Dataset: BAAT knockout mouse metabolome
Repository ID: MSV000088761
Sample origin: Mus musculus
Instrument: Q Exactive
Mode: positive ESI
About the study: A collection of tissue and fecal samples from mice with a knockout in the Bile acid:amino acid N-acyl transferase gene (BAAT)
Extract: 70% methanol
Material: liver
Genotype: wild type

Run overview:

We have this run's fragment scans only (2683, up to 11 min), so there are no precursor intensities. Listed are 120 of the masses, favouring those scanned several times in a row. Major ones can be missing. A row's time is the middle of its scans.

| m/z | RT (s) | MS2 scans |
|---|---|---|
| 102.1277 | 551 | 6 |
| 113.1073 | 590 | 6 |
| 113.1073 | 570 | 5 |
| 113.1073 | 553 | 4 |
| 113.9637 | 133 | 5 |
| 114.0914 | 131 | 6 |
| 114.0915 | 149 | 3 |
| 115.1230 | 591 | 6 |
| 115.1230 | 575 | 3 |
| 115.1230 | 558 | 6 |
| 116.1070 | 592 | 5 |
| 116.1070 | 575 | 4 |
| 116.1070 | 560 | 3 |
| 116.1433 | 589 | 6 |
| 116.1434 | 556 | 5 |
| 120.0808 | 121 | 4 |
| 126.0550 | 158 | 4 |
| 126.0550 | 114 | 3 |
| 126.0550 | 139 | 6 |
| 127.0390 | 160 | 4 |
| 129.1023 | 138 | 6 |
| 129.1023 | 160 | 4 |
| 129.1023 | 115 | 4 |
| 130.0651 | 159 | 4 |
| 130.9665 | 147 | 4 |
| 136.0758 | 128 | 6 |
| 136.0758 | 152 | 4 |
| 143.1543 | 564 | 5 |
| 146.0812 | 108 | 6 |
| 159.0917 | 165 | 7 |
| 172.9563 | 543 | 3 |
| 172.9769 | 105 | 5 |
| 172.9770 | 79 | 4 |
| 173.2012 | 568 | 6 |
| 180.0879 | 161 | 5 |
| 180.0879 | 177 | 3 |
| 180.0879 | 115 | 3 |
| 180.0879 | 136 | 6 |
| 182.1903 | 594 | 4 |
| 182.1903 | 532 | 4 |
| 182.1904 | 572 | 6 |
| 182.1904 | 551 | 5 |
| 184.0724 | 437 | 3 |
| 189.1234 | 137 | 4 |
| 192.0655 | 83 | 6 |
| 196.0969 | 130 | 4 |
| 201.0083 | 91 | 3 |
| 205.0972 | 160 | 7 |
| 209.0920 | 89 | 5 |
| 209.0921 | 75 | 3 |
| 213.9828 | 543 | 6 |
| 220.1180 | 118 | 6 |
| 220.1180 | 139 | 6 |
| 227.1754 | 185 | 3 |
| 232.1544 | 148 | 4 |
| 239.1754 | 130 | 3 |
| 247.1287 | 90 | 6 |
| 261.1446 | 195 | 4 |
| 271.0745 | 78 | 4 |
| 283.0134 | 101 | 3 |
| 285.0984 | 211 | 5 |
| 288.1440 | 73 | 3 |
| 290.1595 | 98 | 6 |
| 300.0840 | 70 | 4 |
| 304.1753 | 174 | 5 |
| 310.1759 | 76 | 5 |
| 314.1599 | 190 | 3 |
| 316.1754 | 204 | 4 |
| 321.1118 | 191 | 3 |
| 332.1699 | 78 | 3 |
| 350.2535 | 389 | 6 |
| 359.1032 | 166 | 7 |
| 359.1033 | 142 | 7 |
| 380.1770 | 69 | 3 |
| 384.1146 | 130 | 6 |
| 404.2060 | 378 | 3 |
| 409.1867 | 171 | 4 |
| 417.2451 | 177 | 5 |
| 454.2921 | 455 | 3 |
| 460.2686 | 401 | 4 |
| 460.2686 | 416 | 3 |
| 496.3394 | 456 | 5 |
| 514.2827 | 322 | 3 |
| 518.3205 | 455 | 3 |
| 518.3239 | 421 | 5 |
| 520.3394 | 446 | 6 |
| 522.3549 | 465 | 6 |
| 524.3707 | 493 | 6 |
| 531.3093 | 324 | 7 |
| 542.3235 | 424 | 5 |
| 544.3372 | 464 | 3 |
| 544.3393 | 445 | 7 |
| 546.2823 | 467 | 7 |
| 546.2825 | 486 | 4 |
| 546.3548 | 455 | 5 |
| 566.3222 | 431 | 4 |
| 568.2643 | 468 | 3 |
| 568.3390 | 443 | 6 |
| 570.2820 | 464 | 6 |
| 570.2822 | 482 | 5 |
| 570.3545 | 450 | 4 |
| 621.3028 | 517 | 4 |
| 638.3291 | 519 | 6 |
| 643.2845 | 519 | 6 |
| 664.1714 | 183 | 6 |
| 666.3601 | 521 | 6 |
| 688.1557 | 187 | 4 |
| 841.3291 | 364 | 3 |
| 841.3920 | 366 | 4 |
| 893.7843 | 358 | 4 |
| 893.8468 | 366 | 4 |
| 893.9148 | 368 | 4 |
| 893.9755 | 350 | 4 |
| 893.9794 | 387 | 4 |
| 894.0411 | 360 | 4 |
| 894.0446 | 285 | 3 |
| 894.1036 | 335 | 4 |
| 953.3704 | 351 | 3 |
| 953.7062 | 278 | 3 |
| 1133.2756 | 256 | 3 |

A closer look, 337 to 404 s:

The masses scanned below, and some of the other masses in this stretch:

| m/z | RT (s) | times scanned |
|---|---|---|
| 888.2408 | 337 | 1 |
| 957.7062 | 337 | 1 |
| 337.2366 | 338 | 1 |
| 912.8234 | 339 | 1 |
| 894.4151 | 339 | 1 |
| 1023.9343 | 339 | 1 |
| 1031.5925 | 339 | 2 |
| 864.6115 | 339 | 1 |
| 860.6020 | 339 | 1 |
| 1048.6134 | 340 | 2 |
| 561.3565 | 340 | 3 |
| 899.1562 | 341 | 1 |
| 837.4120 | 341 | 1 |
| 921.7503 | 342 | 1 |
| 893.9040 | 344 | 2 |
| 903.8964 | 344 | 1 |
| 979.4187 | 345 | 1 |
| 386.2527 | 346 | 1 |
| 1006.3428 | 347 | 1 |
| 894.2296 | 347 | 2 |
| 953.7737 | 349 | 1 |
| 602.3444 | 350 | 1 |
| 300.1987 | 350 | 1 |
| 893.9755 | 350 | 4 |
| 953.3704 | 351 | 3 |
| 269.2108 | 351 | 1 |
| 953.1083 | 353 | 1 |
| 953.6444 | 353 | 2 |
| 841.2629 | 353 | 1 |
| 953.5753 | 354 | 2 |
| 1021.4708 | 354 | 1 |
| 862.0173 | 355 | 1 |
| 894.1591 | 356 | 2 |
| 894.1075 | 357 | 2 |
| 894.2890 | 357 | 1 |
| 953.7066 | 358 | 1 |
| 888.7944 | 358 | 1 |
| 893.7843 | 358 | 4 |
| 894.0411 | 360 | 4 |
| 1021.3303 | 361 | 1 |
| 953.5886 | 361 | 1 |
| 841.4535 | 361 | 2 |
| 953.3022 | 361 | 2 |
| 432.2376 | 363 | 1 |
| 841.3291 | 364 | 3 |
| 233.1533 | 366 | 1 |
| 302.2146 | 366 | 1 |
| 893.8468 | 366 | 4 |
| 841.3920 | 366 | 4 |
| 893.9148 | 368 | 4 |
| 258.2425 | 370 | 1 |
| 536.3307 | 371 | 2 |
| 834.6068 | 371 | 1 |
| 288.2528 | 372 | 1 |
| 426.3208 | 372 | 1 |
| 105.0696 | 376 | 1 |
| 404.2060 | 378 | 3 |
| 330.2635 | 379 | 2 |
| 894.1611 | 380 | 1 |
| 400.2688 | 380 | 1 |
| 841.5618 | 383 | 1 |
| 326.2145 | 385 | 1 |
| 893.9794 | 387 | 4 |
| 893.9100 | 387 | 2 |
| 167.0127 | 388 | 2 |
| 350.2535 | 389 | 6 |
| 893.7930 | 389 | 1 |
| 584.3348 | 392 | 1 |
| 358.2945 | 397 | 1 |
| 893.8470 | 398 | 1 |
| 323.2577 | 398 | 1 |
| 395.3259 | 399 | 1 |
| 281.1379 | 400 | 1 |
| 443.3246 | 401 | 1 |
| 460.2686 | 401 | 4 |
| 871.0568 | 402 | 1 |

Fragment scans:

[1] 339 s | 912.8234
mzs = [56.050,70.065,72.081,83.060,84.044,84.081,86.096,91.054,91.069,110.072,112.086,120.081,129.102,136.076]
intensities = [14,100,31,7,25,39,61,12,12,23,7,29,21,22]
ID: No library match. Formula: undetermined. Fragments with one fitting formula: 136.076 C8H10NO+, 112.086 C5H10N3+, 91.054 C7H7+, 86.096 C5H12N+, 84.081 C5H10N+, 84.044 C4H6NO+, 83.060 C4H7N2+, 72.081 C4H10N+, 70.065 C4H8N+, 56.050 C3H6N+. Often a marker: 136.076 (tyrosine immonium), 86.096 (leucine or isoleucine immonium), 84.081 (lysine or pipecolate immonium); isomers are possible.

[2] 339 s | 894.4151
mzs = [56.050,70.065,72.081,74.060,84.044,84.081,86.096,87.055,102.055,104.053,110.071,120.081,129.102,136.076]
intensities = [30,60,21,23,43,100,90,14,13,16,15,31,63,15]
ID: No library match. Formula: undetermined. Fragments with one fitting formula: 136.076 C8H10NO+, 110.071 C5H8N3+, 102.055 C4H8NO2+, 87.055 C3H7N2O+, 86.096 C5H12N+, 84.081 C5H10N+, 84.044 C4H6NO+, 74.060 C3H8NO+, 72.081 C4H10N+, 70.065 C4H8N+, 56.050 C3H6N+. Often a marker: 136.076 (tyrosine immonium), 110.071 (histidine immonium), 86.096 (leucine or isoleucine immonium); isomers are possible.

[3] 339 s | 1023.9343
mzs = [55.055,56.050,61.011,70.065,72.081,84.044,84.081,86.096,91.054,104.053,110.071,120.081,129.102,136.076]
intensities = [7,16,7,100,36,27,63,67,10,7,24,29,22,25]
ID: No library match. Formula: undetermined. Fragments with one fitting formula: 136.076 C8H10NO+, 110.071 C5H8N3+, 91.054 C7H7+, 86.096 C5H12N+, 84.081 C5H10N+, 84.044 C4H6NO+, 72.081 C4H10N+, 70.065 C4H8N+, 56.050 C3H6N+, 55.055 C4H7+. Often a marker: 136.076 (tyrosine immonium), 110.071 (histidine immonium), 86.096 (leucine or isoleucine immonium); isomers are possible.

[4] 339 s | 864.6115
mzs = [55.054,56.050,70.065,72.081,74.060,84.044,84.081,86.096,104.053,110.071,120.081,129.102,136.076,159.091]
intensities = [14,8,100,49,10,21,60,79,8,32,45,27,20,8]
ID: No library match. Formula: undetermined. Fragments with one fitting formula: 159.091 C10H11N2+, 136.076 C8H10NO+, 110.071 C5H8N3+, 86.096 C5H12N+, 84.081 C5H10N+, 84.044 C4H6NO+, 74.060 C3H8NO+, 72.081 C4H10N+, 70.065 C4H8N+, 56.050 C3H6N+, 55.054 C4H7+. Often a marker: 136.076 (tyrosine immonium), 110.071 (histidine immonium), 86.096 (leucine or isoleucine immonium); isomers are possible.

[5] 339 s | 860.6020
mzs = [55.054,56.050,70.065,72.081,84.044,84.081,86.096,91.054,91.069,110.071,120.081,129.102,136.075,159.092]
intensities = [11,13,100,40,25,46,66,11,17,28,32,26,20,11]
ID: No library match. Formula: undetermined. Fragments with one fitting formula: 159.092 C10H11N2+, 136.075 C8H10NO+, 110.071 C5H8N3+, 91.054 C7H7+, 86.096 C5H12N+, 84.081 C5H10N+, 84.044 C4H6NO+, 72.081 C4H10N+, 70.065 C4H8N+, 56.050 C3H6N+, 55.054 C4H7+. Often a marker: 136.075 (tyrosine immonium), 110.071 (histidine immonium), 86.096 (leucine or isoleucine immonium); isomers are possible.

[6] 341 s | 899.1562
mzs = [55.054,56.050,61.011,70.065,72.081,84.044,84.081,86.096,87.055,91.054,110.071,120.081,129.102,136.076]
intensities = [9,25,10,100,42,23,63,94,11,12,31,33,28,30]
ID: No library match. Formula: undetermined. Fragments with one fitting formula: 136.076 C8H10NO+, 110.071 C5H8N3+, 91.054 C7H7+, 87.055 C3H7N2O+, 86.096 C5H12N+, 84.081 C5H10N+, 84.044 C4H6NO+, 72.081 C4H10N+, 70.065 C4H8N+, 56.050 C3H6N+, 55.054 C4H7+. Often a marker: 136.076 (tyrosine immonium), 110.071 (histidine immonium), 86.096 (leucine or isoleucine immonium); isomers are possible.

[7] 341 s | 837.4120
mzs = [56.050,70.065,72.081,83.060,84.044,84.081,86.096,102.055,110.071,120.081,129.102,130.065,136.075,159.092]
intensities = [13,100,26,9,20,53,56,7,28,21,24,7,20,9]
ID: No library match. Formula: undetermined. Fragments with one fitting formula: 159.092 C10H11N2+, 136.075 C8H10NO+, 130.065 C9H8N+, 110.071 C5H8N3+, 102.055 C4H8NO2+, 86.096 C5H12N+, 84.081 C5H10N+, 84.044 C4H6NO+, 83.060 C4H7N2+, 72.081 C4H10N+, 70.065 C4H8N+, 56.050 C3H6N+. Often a marker: 136.075 (tyrosine immonium), 110.071 (histidine immonium), 86.096 (leucine or isoleucine immonium); isomers are possible.

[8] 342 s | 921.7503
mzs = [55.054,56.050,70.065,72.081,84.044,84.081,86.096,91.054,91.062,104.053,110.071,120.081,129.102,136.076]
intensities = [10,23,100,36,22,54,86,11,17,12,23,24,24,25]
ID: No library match. Formula: undetermined. Fragments with one fitting formula: 136.076 C8H10NO+, 110.071 C5H8N3+, 91.054 C7H7+, 86.096 C5H12N+, 84.081 C5H10N+, 84.044 C4H6NO+, 72.081 C4H10N+, 70.065 C4H8N+, 56.050 C3H6N+, 55.054 C4H7+. Often a marker: 136.076 (tyrosine immonium), 110.071 (histidine immonium), 86.096 (leucine or isoleucine immonium); isomers are possible.

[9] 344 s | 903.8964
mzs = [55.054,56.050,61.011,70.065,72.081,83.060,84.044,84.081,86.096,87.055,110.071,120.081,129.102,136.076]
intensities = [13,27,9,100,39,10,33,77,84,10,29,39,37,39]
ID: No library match. Formula: undetermined. Fragments with one fitting formula: 136.076 C8H10NO+, 110.071 C5H8N3+, 87.055 C3H7N2O+, 86.096 C5H12N+, 84.081 C5H10N+, 84.044 C4H6NO+, 83.060 C4H7N2+, 72.081 C4H10N+, 70.065 C4H8N+, 56.050 C3H6N+, 55.054 C4H7+. Often a marker: 136.076 (tyrosine immonium), 110.071 (histidine immonium), 86.096 (leucine or isoleucine immonium); isomers are possible.

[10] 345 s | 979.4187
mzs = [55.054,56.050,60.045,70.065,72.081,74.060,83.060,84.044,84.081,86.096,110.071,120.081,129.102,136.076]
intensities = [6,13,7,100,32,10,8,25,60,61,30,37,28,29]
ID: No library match. Formula: undetermined. Fragments with one fitting formula: 136.076 C8H10NO+, 110.071 C5H8N3+, 86.096 C5H12N+, 84.081 C5H10N+, 84.044 C4H6NO+, 83.060 C4H7N2+, 74.060 C3H8NO+, 72.081 C4H10N+, 70.065 C4H8N+, 60.045 C2H6NO+, 56.050 C3H6N+, 55.054 C4H7+. Often a marker: 136.076 (tyrosine immonium), 110.071 (histidine immonium), 86.096 (leucine or isoleucine immonium); isomers are possible.

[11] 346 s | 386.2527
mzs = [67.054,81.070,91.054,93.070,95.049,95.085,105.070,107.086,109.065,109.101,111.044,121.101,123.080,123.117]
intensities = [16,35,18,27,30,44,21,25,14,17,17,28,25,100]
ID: Likely formula C20H32O6 ([M+NH4]+, ion C20H36NO6+). Estimated probability 0.98.
Fragment ions:
- m/z 67.054 C5H7+
- m/z 81.070 C6H9+
- m/z 91.054 C7H7+
- m/z 93.070 C7H9+
- m/z 95.049 C6H7O+
- m/z 95.085 C7H11+
- m/z 105.070 C8H9+
- m/z 107.086 C8H11+
- m/z 109.065 C7H9O+
- m/z 109.101 C8H13+
- m/z 111.044 C6H7O2+
- m/z 121.101 C9H13+
- m/z 123.080 C8H11O+
- m/z 123.117 C9H15+

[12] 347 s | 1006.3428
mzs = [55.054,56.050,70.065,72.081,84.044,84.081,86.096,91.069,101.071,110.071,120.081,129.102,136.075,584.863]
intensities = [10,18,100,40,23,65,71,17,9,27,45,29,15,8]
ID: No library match. Formula: undetermined. Fragments with one fitting formula: 136.075 C8H10NO+, 110.071 C5H8N3+, 101.071 C4H9N2O+, 86.096 C5H12N+, 84.081 C5H10N+, 84.044 C4H6NO+, 72.081 C4H10N+, 70.065 C4H8N+, 56.050 C3H6N+, 55.054 C4H7+. Often a marker: 110.071 (histidine immonium), 86.096 (leucine or isoleucine immonium), 84.081 (lysine or pipecolate immonium); isomers are possible.

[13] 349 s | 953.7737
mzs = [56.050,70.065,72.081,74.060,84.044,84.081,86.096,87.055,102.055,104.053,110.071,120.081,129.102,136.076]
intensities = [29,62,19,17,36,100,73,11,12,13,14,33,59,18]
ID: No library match. Formula: undetermined. Fragments with one fitting formula: 136.076 C8H10NO+, 110.071 C5H8N3+, 102.055 C4H8NO2+, 87.055 C3H7N2O+, 86.096 C5H12N+, 84.081 C5H10N+, 84.044 C4H6NO+, 74.060 C3H8NO+, 72.081 C4H10N+, 70.065 C4H8N+, 56.050 C3H6N+. Often a marker: 136.076 (tyrosine immonium), 86.096 (leucine or isoleucine immonium), 84.081 (lysine or pipecolate immonium); isomers are possible.

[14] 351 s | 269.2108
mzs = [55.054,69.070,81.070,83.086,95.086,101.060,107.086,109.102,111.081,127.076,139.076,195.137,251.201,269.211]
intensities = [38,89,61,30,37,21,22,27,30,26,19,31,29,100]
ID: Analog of FA 16:1; mass difference +13.9793, +O -H2. (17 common, 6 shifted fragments) Ion C16H29O3+, neutral C16H28O3. Probably CH2 oxidized to a carbonyl; the site is not known. Treat the relationship as a lead only.
Fragment ions:
- m/z 55.054 C4H7+
- m/z 69.070 C5H9+
- m/z 81.070 C6H9+
- m/z 83.086 C6H11+
- m/z 95.086 C7H11+
- m/z 107.086 C8H11+
- m/z 109.102 C8H13+
- m/z 111.081 C7H11O+
- m/z 127.076 C7H11O2+
- m/z 139.076 C8H11O2+
- m/z 195.137 C12H19O2+
- m/z 251.201 C16H27O2+
- m/z 269.211 C16H29O3+ precursor

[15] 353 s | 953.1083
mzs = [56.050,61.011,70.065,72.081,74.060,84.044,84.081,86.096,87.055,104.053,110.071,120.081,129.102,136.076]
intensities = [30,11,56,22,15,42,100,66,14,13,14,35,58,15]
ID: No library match. Formula: undetermined. Fragments with one fitting formula: 136.076 C8H10NO+, 110.071 C5H8N3+, 87.055 C3H7N2O+, 86.096 C5H12N+, 84.081 C5H10N+, 84.044 C4H6NO+, 74.060 C3H8NO+, 72.081 C4H10N+, 70.065 C4H8N+, 56.050 C3H6N+. Often a marker: 86.096 (leucine or isoleucine immonium), 84.081 (lysine or pipecolate immonium), 84.044 (glutamate or glutamine fragment); isomers are possible.

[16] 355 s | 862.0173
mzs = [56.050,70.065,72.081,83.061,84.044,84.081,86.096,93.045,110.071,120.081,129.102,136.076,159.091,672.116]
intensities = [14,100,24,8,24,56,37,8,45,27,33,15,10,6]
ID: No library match. Formula: undetermined. Fragments with one fitting formula: 159.091 C10H11N2+, 136.076 C8H10NO+, 110.071 C5H8N3+, 93.045 C5H5N2+, 86.096 C5H12N+, 84.081 C5H10N+, 84.044 C4H6NO+, 83.061 C4H7N2+, 72.081 C4H10N+, 70.065 C4H8N+, 56.050 C3H6N+. Often a marker: 110.071 (histidine immonium), 86.096 (leucine or isoleucine immonium), 84.081 (lysine or pipecolate immonium); isomers are possible.

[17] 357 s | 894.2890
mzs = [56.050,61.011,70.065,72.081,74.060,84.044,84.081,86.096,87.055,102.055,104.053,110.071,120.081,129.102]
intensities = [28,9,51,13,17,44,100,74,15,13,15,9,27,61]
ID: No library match. Formula: undetermined. Fragments with one fitting formula: 110.071 C5H8N3+, 102.055 C4H8NO2+, 87.055 C3H7N2O+, 86.096 C5H12N+, 84.081 C5H10N+, 84.044 C4H6NO+, 74.060 C3H8NO+, 72.081 C4H10N+, 70.065 C4H8N+, 56.050 C3H6N+. Often a marker: 86.096 (leucine or isoleucine immonium), 84.081 (lysine or pipecolate immonium), 84.044 (glutamate or glutamine fragment); isomers are possible.

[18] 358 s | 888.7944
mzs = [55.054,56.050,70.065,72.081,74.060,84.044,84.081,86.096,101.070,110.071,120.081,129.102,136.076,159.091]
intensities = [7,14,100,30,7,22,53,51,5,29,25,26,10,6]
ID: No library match. Formula: undetermined. Fragments with one fitting formula: 159.091 C10H11N2+, 136.076 C8H10NO+, 110.071 C5H8N3+, 101.070 C4H9N2O+, 86.096 C5H12N+, 84.081 C5H10N+, 84.044 C4H6NO+, 74.060 C3H8NO+, 72.081 C4H10N+, 70.065 C4H8N+, 56.050 C3H6N+, 55.054 C4H7+. Often a marker: 110.071 (histidine immonium), 86.096 (leucine or isoleucine immonium), 84.081 (lysine or pipecolate immonium); isomers are possible.

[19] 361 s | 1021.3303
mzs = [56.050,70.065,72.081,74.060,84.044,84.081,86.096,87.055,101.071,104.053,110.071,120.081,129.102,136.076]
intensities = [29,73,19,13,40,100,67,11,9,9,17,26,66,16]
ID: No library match. Formula: undetermined. Fragments with one fitting formula: 136.076 C8H10NO+, 110.071 C5H8N3+, 101.071 C4H9N2O+, 87.055 C3H7N2O+, 86.096 C5H12N+, 84.081 C5H10N+, 84.044 C4H6NO+, 74.060 C3H8NO+, 72.081 C4H10N+, 70.065 C4H8N+, 56.050 C3H6N+. Often a marker: 136.076 (tyrosine immonium), 110.071 (histidine immonium), 86.096 (leucine or isoleucine immonium); isomers are possible.

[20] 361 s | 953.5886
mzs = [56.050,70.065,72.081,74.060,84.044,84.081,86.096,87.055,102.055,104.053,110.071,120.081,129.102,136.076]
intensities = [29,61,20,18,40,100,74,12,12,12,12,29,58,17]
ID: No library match. Formula: undetermined. Fragments with one fitting formula: 136.076 C8H10NO+, 110.071 C5H8N3+, 102.055 C4H8NO2+, 87.055 C3H7N2O+, 86.096 C5H12N+, 84.081 C5H10N+, 84.044 C4H6NO+, 74.060 C3H8NO+, 72.081 C4H10N+, 70.065 C4H8N+, 56.050 C3H6N+. Often a marker: 136.076 (tyrosine immonium), 86.096 (leucine or isoleucine immonium), 84.081 (lysine or pipecolate immonium); isomers are possible.

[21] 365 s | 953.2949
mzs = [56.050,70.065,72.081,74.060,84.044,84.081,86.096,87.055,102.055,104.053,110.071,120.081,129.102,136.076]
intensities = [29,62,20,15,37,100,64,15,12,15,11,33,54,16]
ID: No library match. Formula: undetermined. Fragments with one fitting formula: 136.076 C8H10NO+, 110.071 C5H8N3+, 102.055 C4H8NO2+, 87.055 C3H7N2O+, 86.096 C5H12N+, 84.081 C5H10N+, 84.044 C4H6NO+, 74.060 C3H8NO+, 72.081 C4H10N+, 70.065 C4H8N+, 56.050 C3H6N+. Often a marker: 136.076 (tyrosine immonium), 86.096 (leucine or isoleucine immonium), 84.081 (lysine or pipecolate immonium); isomers are possible.

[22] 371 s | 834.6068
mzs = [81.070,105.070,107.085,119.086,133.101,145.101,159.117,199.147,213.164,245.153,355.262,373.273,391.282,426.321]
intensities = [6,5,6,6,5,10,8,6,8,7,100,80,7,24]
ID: Ion formula C48H84NO10+; adduct and structure open. Estimated probability 0.95.
Fragment ions:
- m/z 81.070 C6H9+
- m/z 105.070 C8H9+
- m/z 107.085 C8H11+
- m/z 119.086 C9H11+
- m/z 133.101 C10H13+
- m/z 145.101 C11H13+
- m/z 159.117 C12H15+
- m/z 199.147 C15H19+
- m/z 213.164 C16H21+
- m/z 245.153 C16H21O2+
- m/z 355.262 C24H35O2+
- m/z 373.273 C24H37O3+
- m/z 391.282 C24H39O4+
- m/z 426.321 C24H44NO5+

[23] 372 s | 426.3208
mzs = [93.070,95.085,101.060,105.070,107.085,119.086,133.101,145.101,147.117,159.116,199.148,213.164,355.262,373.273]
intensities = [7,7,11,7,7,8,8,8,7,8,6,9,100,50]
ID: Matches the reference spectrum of cholic acid. Formula C24H40O5, ion [M+NH4]+, structure CC(CCC(=O)O)C1CCC2C3C(O)CC4CC(O)CCC4(C)C3CC(O)C12C. Compound class: Lipids and lipid-like molecules > Steroids and steroid derivatives.
Fragment ions:
- m/z 93.070 C7H9+
- m/z 95.085 C7H11+
- m/z 101.060 C5H9O2+ (piece *C(C)CCC(=O)O)
- m/z 105.070 C8H9+
- m/z 107.085 C8H11+
- m/z 119.086 C9H11+
- m/z 133.101 C10H13+
- m/z 145.101 C11H13+
- m/z 147.117 C11H15+
- m/z 159.116 C12H15+
- m/z 199.148 C15H19+
- m/z 213.164 C16H21+
- m/z 355.262 C24H35O2+
- m/z 373.273 C24H37O3+

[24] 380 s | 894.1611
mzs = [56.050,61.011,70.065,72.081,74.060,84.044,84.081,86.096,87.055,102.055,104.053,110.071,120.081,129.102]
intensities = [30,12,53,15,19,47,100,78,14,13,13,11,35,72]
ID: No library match. Formula: undetermined. Fragments with one fitting formula: 110.071 C5H8N3+, 102.055 C4H8NO2+, 87.055 C3H7N2O+, 86.096 C5H12N+, 84.081 C5H10N+, 84.044 C4H6NO+, 74.060 C3H8NO+, 72.081 C4H10N+, 70.065 C4H8N+, 56.050 C3H6N+. Often a marker: 86.096 (leucine or isoleucine immonium), 84.081 (lysine or pipecolate immonium), 84.044 (glutamate or glutamine fragment); isomers are possible.

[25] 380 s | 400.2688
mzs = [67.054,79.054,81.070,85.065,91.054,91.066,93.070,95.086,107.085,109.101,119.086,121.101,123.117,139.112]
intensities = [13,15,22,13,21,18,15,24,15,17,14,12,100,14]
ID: Likely formula C21H34O6 ([M+NH4]+, ion C21H38NO6+). Estimated probability 0.98.
Fragment ions:
- m/z 67.054 C5H7+
- m/z 79.054 C6H7+
- m/z 81.070 C6H9+
- m/z 85.065 C5H9O+
- m/z 91.054 C7H7+
- m/z 93.070 C7H9+
- m/z 95.086 C7H11+
- m/z 107.085 C8H11+
- m/z 109.101 C8H13+
- m/z 119.086 C9H11+
- m/z 121.101 C9H13+
- m/z 123.117 C9H15+
- m/z 139.112 C9H15O+

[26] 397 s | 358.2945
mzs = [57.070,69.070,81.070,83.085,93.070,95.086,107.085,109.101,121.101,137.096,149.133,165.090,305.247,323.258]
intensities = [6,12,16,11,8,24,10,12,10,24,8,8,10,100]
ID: Ion formula C20H40NO4+; adduct and structure open. Estimated probability 1.00.
Fragment ions:
- m/z 57.070 C4H9+
- m/z 69.070 C5H9+
- m/z 81.070 C6H9+
- m/z 83.085 C6H11+
- m/z 93.070 C7H9+
- m/z 95.086 C7H11+
- m/z 107.085 C8H11+
- m/z 109.101 C8H13+
- m/z 121.101 C9H13+
- m/z 137.096 C9H13O+
- m/z 149.133 C11H17+
- m/z 165.090 C10H13O2+
- m/z 305.247 C20H33O2+
- m/z 323.258 C20H35O3+

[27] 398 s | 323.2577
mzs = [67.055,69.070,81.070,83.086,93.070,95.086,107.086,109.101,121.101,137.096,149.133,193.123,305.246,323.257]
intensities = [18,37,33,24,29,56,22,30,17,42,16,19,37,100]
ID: Level 3: related to FA 20:3, with +O (+15.9949 Da). (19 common, 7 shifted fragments) Formula C20H34O3, [M+H]+. The scaffold is a hypothesis.
Fragment ions:
- m/z 67.055 C5H7+
- m/z 69.070 C5H9+
- m/z 81.070 C6H9+
- m/z 83.086 C6H11+
- m/z 93.070 C7H9+
- m/z 95.086 C7H11+
- m/z 107.086 C8H11+
- m/z 109.101 C8H13+
- m/z 121.101 C9H13+
- m/z 137.096 C9H13O+
- m/z 149.133 C11H17+
- m/z 193.123 C12H17O2+
- m/z 305.246 C20H33O2+
- m/z 323.257 C20H35O3+ precursor

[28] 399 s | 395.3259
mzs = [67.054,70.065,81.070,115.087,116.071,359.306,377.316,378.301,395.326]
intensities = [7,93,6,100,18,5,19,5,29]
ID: Likely formula C23H42N2O3 ([M+H]+, ion C23H43N2O3+). Estimated probability 0.98. Likely class: Carboxylic acids and derivatives.
Fragment ions:
- m/z 67.054 C5H7+
- m/z 70.065 C4H8N+
- m/z 81.070 C6H9+
- m/z 115.087 C5H11N2O+
- m/z 116.071 C5H10NO2+
- m/z 359.306 C23H39N2O+
- m/z 377.316 C23H41N2O2+
- m/z 378.301 C23H40NO3+
- m/z 395.326 C23H43N2O3+ precursor

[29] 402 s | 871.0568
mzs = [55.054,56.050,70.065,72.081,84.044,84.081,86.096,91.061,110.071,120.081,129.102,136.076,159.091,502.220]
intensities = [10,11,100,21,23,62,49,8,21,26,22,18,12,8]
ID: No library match. Formula: undetermined. Fragments with one fitting formula: 136.076 C8H10NO+, 110.071 C5H8N3+, 86.096 C5H12N+, 84.081 C5H10N+, 84.044 C4H6NO+, 72.081 C4H10N+, 70.065 C4H8N+, 56.050 C3H6N+, 55.054 C4H7+. Often a marker: 136.076 (tyrosine immonium), 110.071 (histidine immonium), 86.096 (leucine or isoleucine immonium); isomers are possible.

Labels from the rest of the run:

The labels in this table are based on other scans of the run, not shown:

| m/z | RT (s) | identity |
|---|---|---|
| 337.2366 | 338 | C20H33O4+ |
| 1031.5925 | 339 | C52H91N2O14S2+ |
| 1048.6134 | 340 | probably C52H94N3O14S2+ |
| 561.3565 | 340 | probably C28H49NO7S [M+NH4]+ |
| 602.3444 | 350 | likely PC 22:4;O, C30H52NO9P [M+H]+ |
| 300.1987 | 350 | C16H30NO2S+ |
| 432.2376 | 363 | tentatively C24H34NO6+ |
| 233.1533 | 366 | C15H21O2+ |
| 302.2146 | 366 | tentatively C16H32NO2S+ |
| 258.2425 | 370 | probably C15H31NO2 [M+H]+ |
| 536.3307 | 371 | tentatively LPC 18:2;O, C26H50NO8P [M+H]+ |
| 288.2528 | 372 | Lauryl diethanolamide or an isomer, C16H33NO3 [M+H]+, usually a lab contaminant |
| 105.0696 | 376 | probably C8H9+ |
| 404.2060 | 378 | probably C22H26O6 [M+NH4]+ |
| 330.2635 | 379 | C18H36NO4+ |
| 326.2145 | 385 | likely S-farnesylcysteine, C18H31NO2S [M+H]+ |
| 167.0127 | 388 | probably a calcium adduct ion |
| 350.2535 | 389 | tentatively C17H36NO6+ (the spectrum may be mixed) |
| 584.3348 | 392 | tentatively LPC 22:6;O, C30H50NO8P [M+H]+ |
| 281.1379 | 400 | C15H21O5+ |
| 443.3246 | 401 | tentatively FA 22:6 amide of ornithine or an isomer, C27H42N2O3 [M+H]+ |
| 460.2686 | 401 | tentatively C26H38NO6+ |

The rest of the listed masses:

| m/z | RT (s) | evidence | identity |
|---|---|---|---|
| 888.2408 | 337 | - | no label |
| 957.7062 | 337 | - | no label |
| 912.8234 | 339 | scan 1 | no label |
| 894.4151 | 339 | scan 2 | no label |
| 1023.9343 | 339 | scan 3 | no label |
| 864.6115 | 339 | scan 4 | no label |
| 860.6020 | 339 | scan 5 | no label |
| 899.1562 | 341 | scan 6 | no label |
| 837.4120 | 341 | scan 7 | no label |
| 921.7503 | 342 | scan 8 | no label |
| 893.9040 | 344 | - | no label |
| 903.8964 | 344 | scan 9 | no label |
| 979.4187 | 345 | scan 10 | no label |
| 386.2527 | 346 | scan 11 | probably C20H32O6 [M+NH4]+ |
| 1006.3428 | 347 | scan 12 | no label |
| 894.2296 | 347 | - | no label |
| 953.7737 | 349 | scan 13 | no label |
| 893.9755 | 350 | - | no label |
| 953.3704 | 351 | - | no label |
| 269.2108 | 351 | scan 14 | C16H29O3+ |
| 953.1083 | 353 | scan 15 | no label |
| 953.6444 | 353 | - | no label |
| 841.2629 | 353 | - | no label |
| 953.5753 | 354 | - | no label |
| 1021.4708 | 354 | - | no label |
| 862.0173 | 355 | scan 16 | no label |
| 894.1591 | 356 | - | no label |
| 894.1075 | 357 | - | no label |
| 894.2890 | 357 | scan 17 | no label |
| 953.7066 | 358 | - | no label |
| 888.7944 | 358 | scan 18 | no label |
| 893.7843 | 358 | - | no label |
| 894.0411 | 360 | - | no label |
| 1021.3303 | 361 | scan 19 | no label |
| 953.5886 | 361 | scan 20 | no label |
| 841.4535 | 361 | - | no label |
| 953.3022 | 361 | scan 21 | no label |
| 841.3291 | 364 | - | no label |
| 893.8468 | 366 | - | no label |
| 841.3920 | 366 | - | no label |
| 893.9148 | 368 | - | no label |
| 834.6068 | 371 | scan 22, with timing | probably [2M+NH4]+ of the molecule that gives 426.3208 (putatively cholic acid) |
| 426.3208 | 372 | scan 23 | putatively cholic acid, C24H40O5 [M+NH4]+ |
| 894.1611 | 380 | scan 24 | no label |
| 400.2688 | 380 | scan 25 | probably C21H34O6 [M+NH4]+ |
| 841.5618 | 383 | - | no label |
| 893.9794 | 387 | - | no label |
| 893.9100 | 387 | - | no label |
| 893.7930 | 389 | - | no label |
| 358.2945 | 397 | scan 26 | C20H40NO4+ |
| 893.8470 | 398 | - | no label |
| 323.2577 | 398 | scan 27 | probably C20H34O3 [M+H]+ |
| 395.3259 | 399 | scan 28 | probably C23H42N2O3 [M+H]+ |
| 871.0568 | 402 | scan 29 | no label |

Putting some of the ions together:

- At 372 s, 2 masses probably come from one molecule, putatively cholic acid (C24H40O5): 426.3208 [M+NH4]+ and 834.6068 [2M+NH4]+.